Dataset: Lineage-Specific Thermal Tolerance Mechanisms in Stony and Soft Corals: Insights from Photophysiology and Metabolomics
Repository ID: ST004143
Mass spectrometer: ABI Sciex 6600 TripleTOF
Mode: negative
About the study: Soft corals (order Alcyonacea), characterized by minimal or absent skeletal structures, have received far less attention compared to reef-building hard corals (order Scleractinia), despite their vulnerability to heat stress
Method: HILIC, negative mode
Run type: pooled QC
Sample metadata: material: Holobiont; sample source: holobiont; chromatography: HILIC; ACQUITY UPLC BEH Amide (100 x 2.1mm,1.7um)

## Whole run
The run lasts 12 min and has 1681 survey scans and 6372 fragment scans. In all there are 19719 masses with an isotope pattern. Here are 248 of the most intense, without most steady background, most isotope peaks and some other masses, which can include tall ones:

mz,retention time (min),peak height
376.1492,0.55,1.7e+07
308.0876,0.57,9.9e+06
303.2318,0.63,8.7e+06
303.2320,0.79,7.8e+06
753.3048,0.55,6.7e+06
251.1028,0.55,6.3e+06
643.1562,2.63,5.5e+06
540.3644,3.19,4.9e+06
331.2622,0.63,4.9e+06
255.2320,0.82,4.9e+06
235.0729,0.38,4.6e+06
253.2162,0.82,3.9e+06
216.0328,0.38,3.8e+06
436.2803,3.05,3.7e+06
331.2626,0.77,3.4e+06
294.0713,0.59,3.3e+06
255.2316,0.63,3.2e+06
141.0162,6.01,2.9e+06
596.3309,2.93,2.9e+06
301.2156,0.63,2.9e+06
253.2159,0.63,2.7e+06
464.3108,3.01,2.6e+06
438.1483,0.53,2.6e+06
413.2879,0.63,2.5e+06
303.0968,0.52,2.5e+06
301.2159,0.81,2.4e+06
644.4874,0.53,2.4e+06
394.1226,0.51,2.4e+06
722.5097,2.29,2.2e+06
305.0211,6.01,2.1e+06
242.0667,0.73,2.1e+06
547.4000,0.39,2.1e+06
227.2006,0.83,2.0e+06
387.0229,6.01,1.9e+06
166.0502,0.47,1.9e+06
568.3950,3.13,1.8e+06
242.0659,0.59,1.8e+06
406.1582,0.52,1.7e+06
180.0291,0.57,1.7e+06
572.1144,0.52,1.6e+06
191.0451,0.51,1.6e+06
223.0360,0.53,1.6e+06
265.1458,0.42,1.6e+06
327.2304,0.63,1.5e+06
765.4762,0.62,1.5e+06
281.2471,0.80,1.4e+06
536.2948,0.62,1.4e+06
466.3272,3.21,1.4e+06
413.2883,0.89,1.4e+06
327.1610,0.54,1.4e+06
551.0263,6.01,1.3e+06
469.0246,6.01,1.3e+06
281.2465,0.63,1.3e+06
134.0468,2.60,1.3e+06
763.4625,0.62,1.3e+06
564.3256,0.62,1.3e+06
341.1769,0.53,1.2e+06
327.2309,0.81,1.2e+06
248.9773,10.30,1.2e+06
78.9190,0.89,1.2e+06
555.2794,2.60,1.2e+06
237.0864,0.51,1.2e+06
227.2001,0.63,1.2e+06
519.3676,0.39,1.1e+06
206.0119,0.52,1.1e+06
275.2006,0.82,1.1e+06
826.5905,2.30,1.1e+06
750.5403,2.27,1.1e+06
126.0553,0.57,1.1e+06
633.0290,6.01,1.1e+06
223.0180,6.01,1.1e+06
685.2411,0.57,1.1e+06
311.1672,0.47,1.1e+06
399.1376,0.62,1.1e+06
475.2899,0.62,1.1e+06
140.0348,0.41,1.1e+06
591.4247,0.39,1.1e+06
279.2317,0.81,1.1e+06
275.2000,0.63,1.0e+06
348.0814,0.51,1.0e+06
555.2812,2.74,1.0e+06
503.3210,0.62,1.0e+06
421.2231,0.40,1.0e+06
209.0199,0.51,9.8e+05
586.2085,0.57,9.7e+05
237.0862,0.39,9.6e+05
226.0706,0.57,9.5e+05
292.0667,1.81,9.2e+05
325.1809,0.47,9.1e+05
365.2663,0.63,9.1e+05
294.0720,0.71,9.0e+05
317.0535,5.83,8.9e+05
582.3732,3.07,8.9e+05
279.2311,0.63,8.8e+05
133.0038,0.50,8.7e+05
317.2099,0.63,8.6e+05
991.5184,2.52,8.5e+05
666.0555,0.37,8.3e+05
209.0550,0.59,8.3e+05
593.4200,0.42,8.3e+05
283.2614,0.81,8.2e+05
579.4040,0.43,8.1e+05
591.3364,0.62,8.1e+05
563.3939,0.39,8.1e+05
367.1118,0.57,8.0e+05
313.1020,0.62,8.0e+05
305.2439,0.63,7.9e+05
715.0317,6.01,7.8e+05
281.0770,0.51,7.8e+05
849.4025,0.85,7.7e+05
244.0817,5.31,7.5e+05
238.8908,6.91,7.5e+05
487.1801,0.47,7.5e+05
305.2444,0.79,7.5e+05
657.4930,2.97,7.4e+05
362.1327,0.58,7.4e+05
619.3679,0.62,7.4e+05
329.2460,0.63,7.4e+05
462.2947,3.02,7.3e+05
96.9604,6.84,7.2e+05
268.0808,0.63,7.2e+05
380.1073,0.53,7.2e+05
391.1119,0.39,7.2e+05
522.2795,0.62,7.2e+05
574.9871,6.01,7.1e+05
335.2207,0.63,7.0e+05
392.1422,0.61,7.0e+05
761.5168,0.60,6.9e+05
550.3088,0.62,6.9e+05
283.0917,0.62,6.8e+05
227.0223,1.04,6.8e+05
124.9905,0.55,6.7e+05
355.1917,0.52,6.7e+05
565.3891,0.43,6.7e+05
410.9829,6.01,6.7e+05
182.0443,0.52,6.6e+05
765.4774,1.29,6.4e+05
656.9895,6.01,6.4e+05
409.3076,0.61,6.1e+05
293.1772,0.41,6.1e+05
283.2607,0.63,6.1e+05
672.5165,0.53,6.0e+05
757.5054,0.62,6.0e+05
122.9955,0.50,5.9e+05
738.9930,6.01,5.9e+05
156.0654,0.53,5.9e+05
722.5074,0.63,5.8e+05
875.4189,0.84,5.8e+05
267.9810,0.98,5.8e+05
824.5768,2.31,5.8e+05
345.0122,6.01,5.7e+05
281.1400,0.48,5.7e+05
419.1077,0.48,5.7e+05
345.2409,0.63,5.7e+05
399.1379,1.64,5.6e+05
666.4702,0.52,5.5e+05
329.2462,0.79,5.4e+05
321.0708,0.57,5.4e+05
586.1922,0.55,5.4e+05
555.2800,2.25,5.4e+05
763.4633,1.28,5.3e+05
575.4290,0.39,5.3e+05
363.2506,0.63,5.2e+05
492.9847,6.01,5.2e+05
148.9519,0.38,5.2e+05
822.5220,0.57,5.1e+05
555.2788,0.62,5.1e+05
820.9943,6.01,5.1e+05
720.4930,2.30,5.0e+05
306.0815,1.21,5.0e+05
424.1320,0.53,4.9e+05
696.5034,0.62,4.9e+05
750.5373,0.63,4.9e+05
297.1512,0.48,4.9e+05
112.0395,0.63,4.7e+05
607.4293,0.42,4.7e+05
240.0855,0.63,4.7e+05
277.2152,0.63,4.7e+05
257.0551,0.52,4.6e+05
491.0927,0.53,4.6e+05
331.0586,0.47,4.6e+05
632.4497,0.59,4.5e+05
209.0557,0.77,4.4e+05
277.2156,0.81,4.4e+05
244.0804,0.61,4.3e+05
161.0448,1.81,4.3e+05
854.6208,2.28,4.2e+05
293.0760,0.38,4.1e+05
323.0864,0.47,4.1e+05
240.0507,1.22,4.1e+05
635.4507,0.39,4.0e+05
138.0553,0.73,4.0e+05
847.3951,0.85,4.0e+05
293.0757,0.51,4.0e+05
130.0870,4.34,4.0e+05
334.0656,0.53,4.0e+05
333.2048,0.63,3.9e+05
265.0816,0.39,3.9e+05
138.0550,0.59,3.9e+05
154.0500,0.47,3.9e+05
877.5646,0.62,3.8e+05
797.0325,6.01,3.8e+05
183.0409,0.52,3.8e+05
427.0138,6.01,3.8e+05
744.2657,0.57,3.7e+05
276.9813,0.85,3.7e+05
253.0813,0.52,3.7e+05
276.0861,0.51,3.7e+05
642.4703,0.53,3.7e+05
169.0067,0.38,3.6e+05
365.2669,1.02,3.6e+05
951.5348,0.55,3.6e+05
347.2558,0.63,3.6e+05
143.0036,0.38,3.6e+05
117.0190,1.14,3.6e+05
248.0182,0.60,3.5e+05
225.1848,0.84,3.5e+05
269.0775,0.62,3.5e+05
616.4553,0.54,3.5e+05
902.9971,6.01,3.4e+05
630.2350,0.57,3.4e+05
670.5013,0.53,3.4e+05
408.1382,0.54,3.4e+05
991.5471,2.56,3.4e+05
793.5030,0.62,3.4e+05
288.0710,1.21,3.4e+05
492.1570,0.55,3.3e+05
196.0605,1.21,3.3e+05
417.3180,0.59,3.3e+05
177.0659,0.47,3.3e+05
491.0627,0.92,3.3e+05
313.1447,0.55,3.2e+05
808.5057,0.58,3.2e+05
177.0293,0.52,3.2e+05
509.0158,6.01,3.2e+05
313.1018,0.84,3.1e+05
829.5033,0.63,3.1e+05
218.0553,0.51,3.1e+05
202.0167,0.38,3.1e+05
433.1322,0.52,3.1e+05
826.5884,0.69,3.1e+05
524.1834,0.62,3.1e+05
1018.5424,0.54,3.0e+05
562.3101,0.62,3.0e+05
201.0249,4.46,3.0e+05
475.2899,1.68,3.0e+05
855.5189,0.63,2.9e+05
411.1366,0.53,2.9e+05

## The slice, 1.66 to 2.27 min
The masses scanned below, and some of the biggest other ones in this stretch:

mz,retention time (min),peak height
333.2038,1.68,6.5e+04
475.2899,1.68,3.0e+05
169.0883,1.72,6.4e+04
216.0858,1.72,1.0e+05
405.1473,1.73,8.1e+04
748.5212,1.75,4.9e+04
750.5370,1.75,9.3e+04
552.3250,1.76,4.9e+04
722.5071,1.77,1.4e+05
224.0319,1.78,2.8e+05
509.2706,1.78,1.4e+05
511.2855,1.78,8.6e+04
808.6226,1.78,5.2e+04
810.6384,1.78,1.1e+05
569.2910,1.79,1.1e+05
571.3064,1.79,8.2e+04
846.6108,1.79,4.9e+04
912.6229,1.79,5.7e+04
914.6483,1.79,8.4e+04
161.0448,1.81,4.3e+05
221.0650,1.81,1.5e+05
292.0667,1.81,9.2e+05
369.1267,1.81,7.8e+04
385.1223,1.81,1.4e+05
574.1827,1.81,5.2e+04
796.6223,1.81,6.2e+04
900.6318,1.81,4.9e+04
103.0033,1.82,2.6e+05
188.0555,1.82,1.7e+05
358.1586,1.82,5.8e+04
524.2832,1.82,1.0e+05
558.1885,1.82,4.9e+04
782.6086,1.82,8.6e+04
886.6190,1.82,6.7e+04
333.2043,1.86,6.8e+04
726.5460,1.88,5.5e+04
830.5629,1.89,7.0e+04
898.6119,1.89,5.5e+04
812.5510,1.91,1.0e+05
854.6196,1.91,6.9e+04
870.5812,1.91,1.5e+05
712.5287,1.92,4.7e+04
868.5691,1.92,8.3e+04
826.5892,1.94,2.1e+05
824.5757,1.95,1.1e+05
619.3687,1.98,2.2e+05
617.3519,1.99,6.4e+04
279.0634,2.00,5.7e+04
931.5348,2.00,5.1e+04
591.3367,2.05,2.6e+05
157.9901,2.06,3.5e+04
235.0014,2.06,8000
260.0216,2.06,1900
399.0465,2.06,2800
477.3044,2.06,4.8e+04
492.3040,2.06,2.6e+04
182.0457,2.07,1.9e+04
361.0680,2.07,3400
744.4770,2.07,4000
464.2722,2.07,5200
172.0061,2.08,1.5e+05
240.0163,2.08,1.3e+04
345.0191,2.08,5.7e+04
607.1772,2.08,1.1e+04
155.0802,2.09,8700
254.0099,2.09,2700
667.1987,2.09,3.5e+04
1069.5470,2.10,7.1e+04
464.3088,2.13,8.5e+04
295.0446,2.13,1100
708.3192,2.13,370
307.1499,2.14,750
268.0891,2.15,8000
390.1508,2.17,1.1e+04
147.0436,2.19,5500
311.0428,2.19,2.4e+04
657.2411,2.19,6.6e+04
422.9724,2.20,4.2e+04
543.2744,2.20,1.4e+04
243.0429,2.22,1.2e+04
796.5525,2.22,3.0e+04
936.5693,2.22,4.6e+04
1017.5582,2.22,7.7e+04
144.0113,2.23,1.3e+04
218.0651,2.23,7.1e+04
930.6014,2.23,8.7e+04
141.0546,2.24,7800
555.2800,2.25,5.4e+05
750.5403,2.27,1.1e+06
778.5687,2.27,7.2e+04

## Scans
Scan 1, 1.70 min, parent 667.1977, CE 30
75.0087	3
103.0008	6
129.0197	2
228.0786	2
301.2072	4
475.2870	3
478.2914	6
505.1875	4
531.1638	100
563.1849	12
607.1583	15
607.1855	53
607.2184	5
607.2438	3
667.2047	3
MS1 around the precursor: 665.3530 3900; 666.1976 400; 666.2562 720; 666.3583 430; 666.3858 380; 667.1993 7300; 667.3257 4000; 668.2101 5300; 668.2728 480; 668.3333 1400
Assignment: Ion formula probably C34H35O14-.
Possible structures for C34H36O14 [M-H]- (probability):
  COC(=O)c1c(O)c2c(c(-c3c4c(c(O)c5c(OC)cc(OC)cc35)COC(C)C4O)c1C=C(OC)C(=O)O)C(OC(C)=O)C(C)OC2: 13%
  Dongtinganthracene A, COC(=O)c1c(O)c2c(c(-c3c4c(c(O)c5c(OC)cc(OC)cc35)COC(C)C4OC(C)=O)c1C=C(OC)C(=O)O)C(O)C(C)OC2: 4%
  other: 83%
Annotated peaks:
  531.1638 C30H27O9-
  563.1849 C31H31O10-
  607.1855 C32H31O12- (loss of C2H4O2)
  667.2047 precursor

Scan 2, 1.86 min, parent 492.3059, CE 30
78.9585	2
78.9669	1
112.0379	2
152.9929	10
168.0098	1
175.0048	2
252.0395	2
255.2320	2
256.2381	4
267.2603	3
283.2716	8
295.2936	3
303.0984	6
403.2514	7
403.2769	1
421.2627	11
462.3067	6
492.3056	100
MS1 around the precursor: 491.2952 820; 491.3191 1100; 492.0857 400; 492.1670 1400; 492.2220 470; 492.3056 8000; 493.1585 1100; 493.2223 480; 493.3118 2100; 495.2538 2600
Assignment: Ion formula probably C24H47NO7P-. This scan alone may not settle the call.

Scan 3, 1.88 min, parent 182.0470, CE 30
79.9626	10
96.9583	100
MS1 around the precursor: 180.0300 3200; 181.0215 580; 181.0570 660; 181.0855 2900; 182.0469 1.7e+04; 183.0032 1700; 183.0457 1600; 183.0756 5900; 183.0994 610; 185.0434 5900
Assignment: Ion formula probably C5H12NO4S-.
Annotated peaks:
  96.9583 HO4S- (loss of C5H11N)

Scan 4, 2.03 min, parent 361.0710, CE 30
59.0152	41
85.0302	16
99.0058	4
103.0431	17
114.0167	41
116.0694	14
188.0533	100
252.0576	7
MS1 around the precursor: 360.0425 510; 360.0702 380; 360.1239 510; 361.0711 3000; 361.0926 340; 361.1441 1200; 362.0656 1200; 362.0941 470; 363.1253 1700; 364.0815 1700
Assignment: Small ions: 85.0302 C4H5O2-, 59.0152 C2H3O2-.

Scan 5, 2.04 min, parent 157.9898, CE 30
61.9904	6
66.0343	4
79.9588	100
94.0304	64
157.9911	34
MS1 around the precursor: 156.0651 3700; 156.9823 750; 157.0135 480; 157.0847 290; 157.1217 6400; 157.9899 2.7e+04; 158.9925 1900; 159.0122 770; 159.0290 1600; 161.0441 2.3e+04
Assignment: Ion C5H4NO3S-, likely [M-H]- of C5H5NO3S; structure open.
Possible structures for C5H5NO3S [M-H]- (probability):
  pyridine-3-sulfonic acid, O=S(=O)(O)c1cccnc1: 21%
  pyridine-2-sulfonic acid, O=S(=O)(O)c1ccccn1: 6%
  pyridine-4-sulfonic acid, O=S(=O)(O)c1ccncc1: 5%
  other: 68%
Annotated peaks:
  66.0343 C4H4N- (loss of CO3S)
  94.0304 C5H4NO- (loss of O2S)
  157.9911 precursor

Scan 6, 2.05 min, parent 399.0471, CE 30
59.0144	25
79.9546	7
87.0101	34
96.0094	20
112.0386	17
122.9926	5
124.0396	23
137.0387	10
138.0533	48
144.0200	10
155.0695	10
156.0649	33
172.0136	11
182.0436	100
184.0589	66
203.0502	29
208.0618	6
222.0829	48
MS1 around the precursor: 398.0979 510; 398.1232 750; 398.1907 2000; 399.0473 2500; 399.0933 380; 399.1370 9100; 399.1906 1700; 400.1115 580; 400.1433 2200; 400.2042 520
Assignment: Small ions: 96.0094 C4H2NO2-, 87.0101 C3H3O3-, 59.0144 C2H3O2-. The spectrum may be mixed.

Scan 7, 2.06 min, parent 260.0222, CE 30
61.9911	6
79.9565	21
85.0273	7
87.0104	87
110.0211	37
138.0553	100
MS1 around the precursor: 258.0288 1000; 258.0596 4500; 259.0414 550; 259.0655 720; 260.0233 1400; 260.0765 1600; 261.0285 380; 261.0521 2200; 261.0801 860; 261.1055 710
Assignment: Small ions: 87.0104 C3H3O3-. The spectrum may be mixed.

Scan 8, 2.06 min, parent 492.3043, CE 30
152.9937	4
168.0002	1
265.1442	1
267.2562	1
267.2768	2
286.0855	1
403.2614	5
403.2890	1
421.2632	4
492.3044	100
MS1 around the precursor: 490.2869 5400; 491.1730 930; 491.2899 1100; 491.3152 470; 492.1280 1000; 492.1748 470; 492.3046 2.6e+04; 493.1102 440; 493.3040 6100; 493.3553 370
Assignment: Ion C24H47NO7P-, likely [M-H]- of C24H48NO7P; structure open.
Possible structures for C24H48NO7P [M-H]- (probability):
  CCCCCCCCCCCCCCCCC=COCC(O)COP(=O)(O)OCCNC=O (in silico): 19%
  other: 81%
Annotated peaks:
  265.1442 C15H21O4-
  403.2614 C21H40O5P- (loss of C3H7NO2)
  492.3044 precursor

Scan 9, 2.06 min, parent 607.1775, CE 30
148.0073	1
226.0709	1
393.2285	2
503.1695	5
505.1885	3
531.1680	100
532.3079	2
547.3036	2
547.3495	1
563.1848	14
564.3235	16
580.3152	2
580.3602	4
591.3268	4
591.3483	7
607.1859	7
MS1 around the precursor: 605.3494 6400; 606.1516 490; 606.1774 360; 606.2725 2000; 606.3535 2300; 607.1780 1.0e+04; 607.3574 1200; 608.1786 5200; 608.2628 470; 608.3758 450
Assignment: Formula candidates: C25H36O15P-, score 0.38. Precursor loses CO2 to 563.1848.

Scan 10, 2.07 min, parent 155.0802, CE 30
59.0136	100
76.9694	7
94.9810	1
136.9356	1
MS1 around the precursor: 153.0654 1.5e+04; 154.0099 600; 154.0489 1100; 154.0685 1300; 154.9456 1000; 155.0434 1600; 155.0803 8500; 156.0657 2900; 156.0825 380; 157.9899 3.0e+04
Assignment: Composition C7H11N2O2-; not identified further.
Annotated peaks:
  59.0136 C2H3O2- (loss of C5H8N2)

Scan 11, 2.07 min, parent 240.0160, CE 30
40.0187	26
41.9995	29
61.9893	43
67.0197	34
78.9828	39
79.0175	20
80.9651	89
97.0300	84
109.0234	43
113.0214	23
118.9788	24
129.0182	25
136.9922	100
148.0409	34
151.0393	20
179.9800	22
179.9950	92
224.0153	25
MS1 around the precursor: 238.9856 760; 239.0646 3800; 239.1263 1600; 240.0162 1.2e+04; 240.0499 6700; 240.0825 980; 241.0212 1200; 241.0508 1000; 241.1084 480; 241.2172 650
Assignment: Precursor loses C2H4O2 to 179.9950. Small ions: 40.0187 C2H2N-.

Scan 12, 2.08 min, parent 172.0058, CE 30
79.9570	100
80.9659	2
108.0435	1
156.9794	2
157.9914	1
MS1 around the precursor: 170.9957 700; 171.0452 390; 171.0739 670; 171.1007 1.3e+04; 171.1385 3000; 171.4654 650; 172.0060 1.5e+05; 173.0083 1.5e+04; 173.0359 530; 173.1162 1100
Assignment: Ion C6H6NO3S-, likely [M-H]- of C6H7NO3S; structure open.
Possible structures for C6H7NO3S [M-H]- (probability):
  Metanilic acid, Nc1cccc(S(=O)(=O)O)c1: 31%
  Sulfanilic acid, Nc1ccc(S(=O)(=O)O)cc1: 17%
  Aniline-2-sulfonic acid, Nc1ccccc1S(=O)(=O)O: 11%
  7-azabicyclo[2.2.1]hepta-2,5-diene-2-sulfonic acid, O=S(=O)(O)C1=CC2C=CC1N2: 3%
  other: 38%

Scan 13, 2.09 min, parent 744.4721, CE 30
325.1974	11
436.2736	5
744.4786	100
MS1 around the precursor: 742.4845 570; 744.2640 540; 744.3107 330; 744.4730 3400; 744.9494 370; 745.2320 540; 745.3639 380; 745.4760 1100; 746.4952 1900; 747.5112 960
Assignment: Ion C39H71NO10P-, likely [M-H]- of C39H72NO10P; structure open.
Possible structures for C39H72NO10P [M-H]- (probability):
  CCCCCCCCCCCCCCC=COCC(COP(=O)(O)OCCN)OC(=O)CC=CCC1C(O)CC(O)C1C=CC(O)CCCCC: 39%
  CCCCCCCCCCCCCCC=COC(COC(=O)CC=CCC1C(O)CC(O)C1C=CC(O)CCCCC)COP(=O)(O)OCCN: 37%
  other: 24%
Annotated peaks:
  325.1974 C25H25-
  744.4786 precursor

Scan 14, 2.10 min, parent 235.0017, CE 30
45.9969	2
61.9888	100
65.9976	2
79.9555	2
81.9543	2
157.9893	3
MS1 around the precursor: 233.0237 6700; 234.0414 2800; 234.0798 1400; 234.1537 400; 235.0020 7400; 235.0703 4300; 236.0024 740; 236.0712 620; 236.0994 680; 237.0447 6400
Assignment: Comes out with scan 12, and the two masses fit one molecule, C6H7NO3S, as [M-H]- there and [M+NO3]- here. From this scan alone: Formula candidates: C6H7N2O6S-, score 0.76.

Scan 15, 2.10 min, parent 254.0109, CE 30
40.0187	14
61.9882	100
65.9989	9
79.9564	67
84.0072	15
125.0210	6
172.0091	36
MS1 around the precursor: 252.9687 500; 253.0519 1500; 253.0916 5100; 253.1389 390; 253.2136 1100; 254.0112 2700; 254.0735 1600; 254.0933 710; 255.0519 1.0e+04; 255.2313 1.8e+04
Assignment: Elutes with scan 12, and the two masses fit one molecule, C6H7NO3S, as [M-H]- there and [M-H+CH3COONa]- here. From this scan alone: Formula candidates: C10H8NO5S-, score 0.71. Under C10H8NO5S-: fragments: 172.0091 C6H6NO3S-, 84.0072 C3H2NO2-, 65.9989 C3NO-, 40.0187 C2H2N-. The spectrum may be mixed.

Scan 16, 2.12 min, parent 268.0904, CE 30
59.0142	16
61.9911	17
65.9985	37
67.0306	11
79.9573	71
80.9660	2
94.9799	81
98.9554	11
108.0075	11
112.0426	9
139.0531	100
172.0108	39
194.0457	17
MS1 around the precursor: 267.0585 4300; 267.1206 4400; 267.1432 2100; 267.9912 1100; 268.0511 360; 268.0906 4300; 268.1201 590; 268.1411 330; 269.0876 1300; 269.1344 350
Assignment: Ion formula probably C11H14N3O5-. This scan alone may not settle the call. Some main peaks are unassigned, so the spectrum may be mixed.

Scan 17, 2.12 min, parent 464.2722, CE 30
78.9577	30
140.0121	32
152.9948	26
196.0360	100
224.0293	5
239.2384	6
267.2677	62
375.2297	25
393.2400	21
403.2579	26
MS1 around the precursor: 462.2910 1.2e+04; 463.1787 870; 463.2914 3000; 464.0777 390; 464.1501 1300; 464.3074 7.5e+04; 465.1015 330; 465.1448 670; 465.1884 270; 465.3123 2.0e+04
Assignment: Probably LPE 17:1, C22H44NO7P, as [M-H]-.
Annotated peaks:
  78.9577 O3P-
  152.9948 C3H6O5P-
  196.0360 C5H11NO5P-
  239.2384 C16H31O-
  267.2677 C18H35O-
  375.2297 C19H36O5P- (loss of C3H7NO2)
  393.2400 C19H38O6P- (loss of C3H5NO)
  403.2579 C21H40O5P- (loss of CH3NO2)

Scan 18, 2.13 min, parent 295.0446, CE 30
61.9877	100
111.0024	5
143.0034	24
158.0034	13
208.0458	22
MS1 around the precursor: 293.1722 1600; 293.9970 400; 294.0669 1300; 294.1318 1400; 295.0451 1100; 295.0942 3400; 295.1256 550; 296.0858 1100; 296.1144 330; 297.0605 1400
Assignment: Formula candidates: C10H11F3N2O3P-, score 0.21. The spectrum may be mixed.

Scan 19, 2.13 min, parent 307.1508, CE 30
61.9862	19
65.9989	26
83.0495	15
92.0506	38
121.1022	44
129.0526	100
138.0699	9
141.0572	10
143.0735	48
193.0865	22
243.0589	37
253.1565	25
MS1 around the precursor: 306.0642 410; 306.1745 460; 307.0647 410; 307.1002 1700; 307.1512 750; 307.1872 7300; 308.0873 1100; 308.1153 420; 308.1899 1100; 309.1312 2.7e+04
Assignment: No annotation. The spectrum may be mixed.

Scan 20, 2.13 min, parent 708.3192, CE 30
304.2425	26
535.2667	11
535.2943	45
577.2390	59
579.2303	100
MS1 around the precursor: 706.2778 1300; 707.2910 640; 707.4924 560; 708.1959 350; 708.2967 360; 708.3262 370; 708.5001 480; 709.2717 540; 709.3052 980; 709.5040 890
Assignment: Formula candidates: C42H46NO9-, score 0.31; C35H50NO14-, score 0.11. The spectrum may be mixed.

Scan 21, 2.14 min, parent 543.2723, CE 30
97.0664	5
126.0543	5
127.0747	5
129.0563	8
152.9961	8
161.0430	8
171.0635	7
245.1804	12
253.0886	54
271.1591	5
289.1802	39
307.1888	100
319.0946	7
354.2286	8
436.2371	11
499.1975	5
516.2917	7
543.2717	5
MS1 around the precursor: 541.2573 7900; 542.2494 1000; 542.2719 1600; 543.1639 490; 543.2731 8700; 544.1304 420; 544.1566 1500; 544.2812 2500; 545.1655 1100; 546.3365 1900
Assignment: Ion formula probably C25H45NaO9P-. Another ion of the same compound would help confirm this.
Annotated peaks:
  97.0664 C6H9O-
  129.0563 C6H9O3-
  161.0430 C4H10NaO5-
  171.0635 C6H12NaO4-
  253.0886 C16H13O3-
  543.2717 precursor

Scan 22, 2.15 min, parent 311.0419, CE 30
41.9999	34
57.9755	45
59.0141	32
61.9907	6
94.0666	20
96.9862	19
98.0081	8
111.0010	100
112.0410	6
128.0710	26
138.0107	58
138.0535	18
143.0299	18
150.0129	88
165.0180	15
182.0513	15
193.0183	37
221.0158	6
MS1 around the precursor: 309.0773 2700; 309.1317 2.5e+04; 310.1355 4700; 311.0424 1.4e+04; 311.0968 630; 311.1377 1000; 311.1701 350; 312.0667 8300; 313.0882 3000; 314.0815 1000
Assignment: Small ions: 112.0410 C5H6NO2-, 94.0666 C6H8N-, 59.0141 C2H3O2-.

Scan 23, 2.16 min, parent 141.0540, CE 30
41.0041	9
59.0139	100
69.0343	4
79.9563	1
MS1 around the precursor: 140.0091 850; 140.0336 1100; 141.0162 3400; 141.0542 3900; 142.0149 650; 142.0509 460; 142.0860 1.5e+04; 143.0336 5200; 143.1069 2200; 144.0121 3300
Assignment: Ion C7H9O3-, likely [M-H]- of C7H10O3; structure open.
Annotated peaks:
  41.0041 C2HO-
  59.0139 C2H3O2- (loss of C5H6O)

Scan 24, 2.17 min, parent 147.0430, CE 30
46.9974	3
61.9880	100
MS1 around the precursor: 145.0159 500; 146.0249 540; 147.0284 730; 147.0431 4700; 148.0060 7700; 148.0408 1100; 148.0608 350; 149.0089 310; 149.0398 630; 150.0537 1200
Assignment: Ion formula probably C9H7O2-. This scan alone may not settle the call. Some main peaks are unassigned, so the spectrum may be mixed.

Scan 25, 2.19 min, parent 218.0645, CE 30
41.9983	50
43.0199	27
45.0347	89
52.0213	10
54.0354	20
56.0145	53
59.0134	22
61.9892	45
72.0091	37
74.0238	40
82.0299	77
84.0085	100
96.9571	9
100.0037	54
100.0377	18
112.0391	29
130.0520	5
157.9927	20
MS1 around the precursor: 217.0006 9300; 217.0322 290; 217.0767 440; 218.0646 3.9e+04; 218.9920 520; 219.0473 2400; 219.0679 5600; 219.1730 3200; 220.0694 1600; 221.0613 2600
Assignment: Composition C8H12NO6-; not identified further. Class: Carboxylic acids and derivatives.
Annotated peaks:
  41.9983 CNO-
  43.0199 C2H3O-
  45.0347 C2H5O-
  54.0354 C3H4N-
  56.0145 C2H2NO-
  59.0134 C2H3O2-
  72.0091 C2H2NO2-
  74.0238 C2H4NO2-
  82.0299 C4H4NO-
  84.0085 C3H2NO2-
  100.0037 C3H2NO3-
  112.0391 C5H6NO2-
  130.0520 C5H8NO3- (loss of C3H4O3)

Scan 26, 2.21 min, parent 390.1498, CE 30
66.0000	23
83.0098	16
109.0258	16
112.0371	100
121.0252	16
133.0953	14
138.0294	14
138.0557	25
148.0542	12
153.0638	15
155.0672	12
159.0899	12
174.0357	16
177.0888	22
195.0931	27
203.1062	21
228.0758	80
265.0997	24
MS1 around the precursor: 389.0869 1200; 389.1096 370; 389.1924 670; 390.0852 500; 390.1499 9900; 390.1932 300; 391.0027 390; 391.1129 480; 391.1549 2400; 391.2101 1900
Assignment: Ion formula probably C20H24NO7-. This scan alone may not settle the call. Some main peaks are unassigned, so the spectrum may be mixed.

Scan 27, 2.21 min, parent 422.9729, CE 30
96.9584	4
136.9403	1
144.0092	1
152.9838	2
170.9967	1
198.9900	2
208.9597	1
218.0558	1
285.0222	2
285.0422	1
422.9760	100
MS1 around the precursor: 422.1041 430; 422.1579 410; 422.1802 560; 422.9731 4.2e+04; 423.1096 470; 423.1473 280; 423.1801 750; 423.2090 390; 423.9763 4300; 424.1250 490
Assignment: Likely inorganic or metal-containing ion.

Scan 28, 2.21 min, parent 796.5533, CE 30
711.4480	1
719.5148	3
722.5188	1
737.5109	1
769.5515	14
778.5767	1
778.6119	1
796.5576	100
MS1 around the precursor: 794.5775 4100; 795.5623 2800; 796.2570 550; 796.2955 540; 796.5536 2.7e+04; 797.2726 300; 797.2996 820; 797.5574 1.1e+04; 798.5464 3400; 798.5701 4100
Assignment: Ion formula probably C44H79NO9P-. Another ion of the same compound would help confirm this.

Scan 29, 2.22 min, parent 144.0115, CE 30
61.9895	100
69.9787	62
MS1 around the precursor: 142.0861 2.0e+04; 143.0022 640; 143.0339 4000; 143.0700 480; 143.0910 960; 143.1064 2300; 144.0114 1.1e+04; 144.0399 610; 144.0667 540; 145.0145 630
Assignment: Ion formula probably C5H6NO2S-. Another ion of the same compound would help confirm this. Some main peaks are unassigned, so the spectrum may be mixed.

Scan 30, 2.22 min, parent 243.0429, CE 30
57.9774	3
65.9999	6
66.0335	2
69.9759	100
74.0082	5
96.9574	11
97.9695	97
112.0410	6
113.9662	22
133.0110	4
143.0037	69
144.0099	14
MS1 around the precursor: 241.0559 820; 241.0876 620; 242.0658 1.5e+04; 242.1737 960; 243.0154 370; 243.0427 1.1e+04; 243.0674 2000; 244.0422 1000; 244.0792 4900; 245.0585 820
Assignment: Ion formula probably C9H11N2O4S-.
Annotated peaks:
  69.9759 C2NS-
  74.0082 C2H4NS-
  97.9695 C3NOS-
  112.0410 C5H6NO2-
  113.9662 C3NO2S-
  133.0110 C8H5S-

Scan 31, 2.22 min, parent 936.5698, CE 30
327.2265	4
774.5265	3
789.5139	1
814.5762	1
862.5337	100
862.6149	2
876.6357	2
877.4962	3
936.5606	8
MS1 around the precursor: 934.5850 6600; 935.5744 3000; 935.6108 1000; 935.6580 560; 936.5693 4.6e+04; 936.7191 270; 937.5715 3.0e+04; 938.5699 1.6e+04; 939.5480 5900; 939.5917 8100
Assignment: Probably PC 44:12, C52H80NO8P, as [M+CH3COO]-.
Annotated peaks:
  862.5337 C51H77NO8P- (loss of C3H6O2)

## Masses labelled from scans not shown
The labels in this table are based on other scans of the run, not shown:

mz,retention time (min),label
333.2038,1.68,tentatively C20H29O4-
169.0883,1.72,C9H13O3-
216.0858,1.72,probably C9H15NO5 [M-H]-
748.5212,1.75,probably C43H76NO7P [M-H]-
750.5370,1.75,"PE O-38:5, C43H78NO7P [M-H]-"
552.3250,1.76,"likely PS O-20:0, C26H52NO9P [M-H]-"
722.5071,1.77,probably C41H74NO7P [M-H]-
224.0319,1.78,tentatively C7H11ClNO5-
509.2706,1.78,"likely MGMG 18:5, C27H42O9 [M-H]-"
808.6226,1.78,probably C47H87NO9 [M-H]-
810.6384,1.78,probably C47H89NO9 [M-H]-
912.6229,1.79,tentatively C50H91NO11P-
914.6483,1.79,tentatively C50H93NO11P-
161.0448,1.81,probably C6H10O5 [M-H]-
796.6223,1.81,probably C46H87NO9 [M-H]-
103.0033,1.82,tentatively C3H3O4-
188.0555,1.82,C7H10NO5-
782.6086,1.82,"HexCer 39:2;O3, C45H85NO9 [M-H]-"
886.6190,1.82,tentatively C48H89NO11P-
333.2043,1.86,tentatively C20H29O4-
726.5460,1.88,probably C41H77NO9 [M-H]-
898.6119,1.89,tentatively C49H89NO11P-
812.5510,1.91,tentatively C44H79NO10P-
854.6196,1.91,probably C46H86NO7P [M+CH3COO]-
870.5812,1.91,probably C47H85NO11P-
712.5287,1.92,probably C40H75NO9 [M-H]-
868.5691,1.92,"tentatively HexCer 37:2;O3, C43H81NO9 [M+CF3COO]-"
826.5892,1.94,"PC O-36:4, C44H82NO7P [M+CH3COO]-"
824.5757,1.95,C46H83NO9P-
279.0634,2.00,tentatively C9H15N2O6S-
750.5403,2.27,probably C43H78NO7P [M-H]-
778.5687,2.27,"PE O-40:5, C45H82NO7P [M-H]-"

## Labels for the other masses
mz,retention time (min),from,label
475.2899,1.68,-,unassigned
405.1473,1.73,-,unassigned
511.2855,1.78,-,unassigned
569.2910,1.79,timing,probably [M+CH3COO]- of the molecule that gives 509.2706 (likely MGMG 18:5)
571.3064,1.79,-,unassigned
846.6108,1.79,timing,probably [M+Cl]- of the molecule that gives 810.6384 (C47H89NO9)
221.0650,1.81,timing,probably [M+CH3COO]- of the molecule that gives 161.0448 (C6H10O5)
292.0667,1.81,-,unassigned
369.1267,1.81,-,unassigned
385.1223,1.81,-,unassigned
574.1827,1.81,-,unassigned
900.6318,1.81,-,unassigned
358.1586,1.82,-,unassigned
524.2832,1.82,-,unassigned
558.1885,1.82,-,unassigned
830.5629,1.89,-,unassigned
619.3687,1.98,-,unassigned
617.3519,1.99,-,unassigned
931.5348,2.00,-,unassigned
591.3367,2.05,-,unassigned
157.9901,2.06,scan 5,probably C5H5NO3S [M-H]-
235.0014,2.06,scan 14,unassigned
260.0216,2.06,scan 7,unassigned
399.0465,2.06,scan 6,unassigned
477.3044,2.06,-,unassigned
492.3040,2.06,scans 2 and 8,probably C24H48NO7P [M-H]-
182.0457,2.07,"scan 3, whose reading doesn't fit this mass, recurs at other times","unassigned (perhaps background, or a peak's tail)"
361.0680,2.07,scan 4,unassigned
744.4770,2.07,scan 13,probably C39H72NO10P [M-H]-
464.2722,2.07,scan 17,"likely LPE 17:1, C22H44NO7P [M-H]-"
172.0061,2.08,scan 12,probably C6H7NO3S [M-H]-
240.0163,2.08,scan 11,unassigned
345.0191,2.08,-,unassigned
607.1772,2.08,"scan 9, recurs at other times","unassigned (perhaps background, or a peak's tail)"
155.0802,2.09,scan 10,C7H11N2O2-
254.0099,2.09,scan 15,unassigned
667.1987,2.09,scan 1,tentatively C34H35O14-
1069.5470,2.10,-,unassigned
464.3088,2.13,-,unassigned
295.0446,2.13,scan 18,unassigned
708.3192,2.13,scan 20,unassigned
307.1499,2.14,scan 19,unassigned
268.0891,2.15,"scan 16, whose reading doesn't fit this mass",unassigned
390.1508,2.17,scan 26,tentatively C20H24NO7- (the spectrum may be mixed)
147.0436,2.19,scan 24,tentatively C9H7O2- (the spectrum may be mixed)
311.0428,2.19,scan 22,unassigned
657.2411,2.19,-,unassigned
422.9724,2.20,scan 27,probably an inorganic or metal-containing ion
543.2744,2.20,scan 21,tentatively C25H45NaO9P-
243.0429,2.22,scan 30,tentatively C9H11N2O4S-
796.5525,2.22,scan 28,tentatively C44H79NO9P-
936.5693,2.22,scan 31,"likely PC 44:12, C52H80NO8P [M+CH3COO]-"
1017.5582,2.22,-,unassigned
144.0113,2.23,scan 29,tentatively C5H6NO2S- (the spectrum may be mixed)
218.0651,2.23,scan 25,C8H12NO6-
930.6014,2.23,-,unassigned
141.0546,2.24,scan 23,probably C7H10O3 [M-H]-
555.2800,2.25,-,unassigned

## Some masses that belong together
- At 1.78 min, 2 masses probably come from one molecule, likely MGMG 18:5 (C27H42O9): 509.2706 [M-H]- and 569.2910 [M+CH3COO]-.
- At 1.78 min, 2 masses probably come from one molecule, C47H89NO9: 810.6384 [M-H]- and 846.6108 [M+Cl]-.
- At 1.81 min, 2 masses probably come from one molecule, C6H10O5: 161.0448 [M-H]- and 221.0650 [M+CH3COO]-.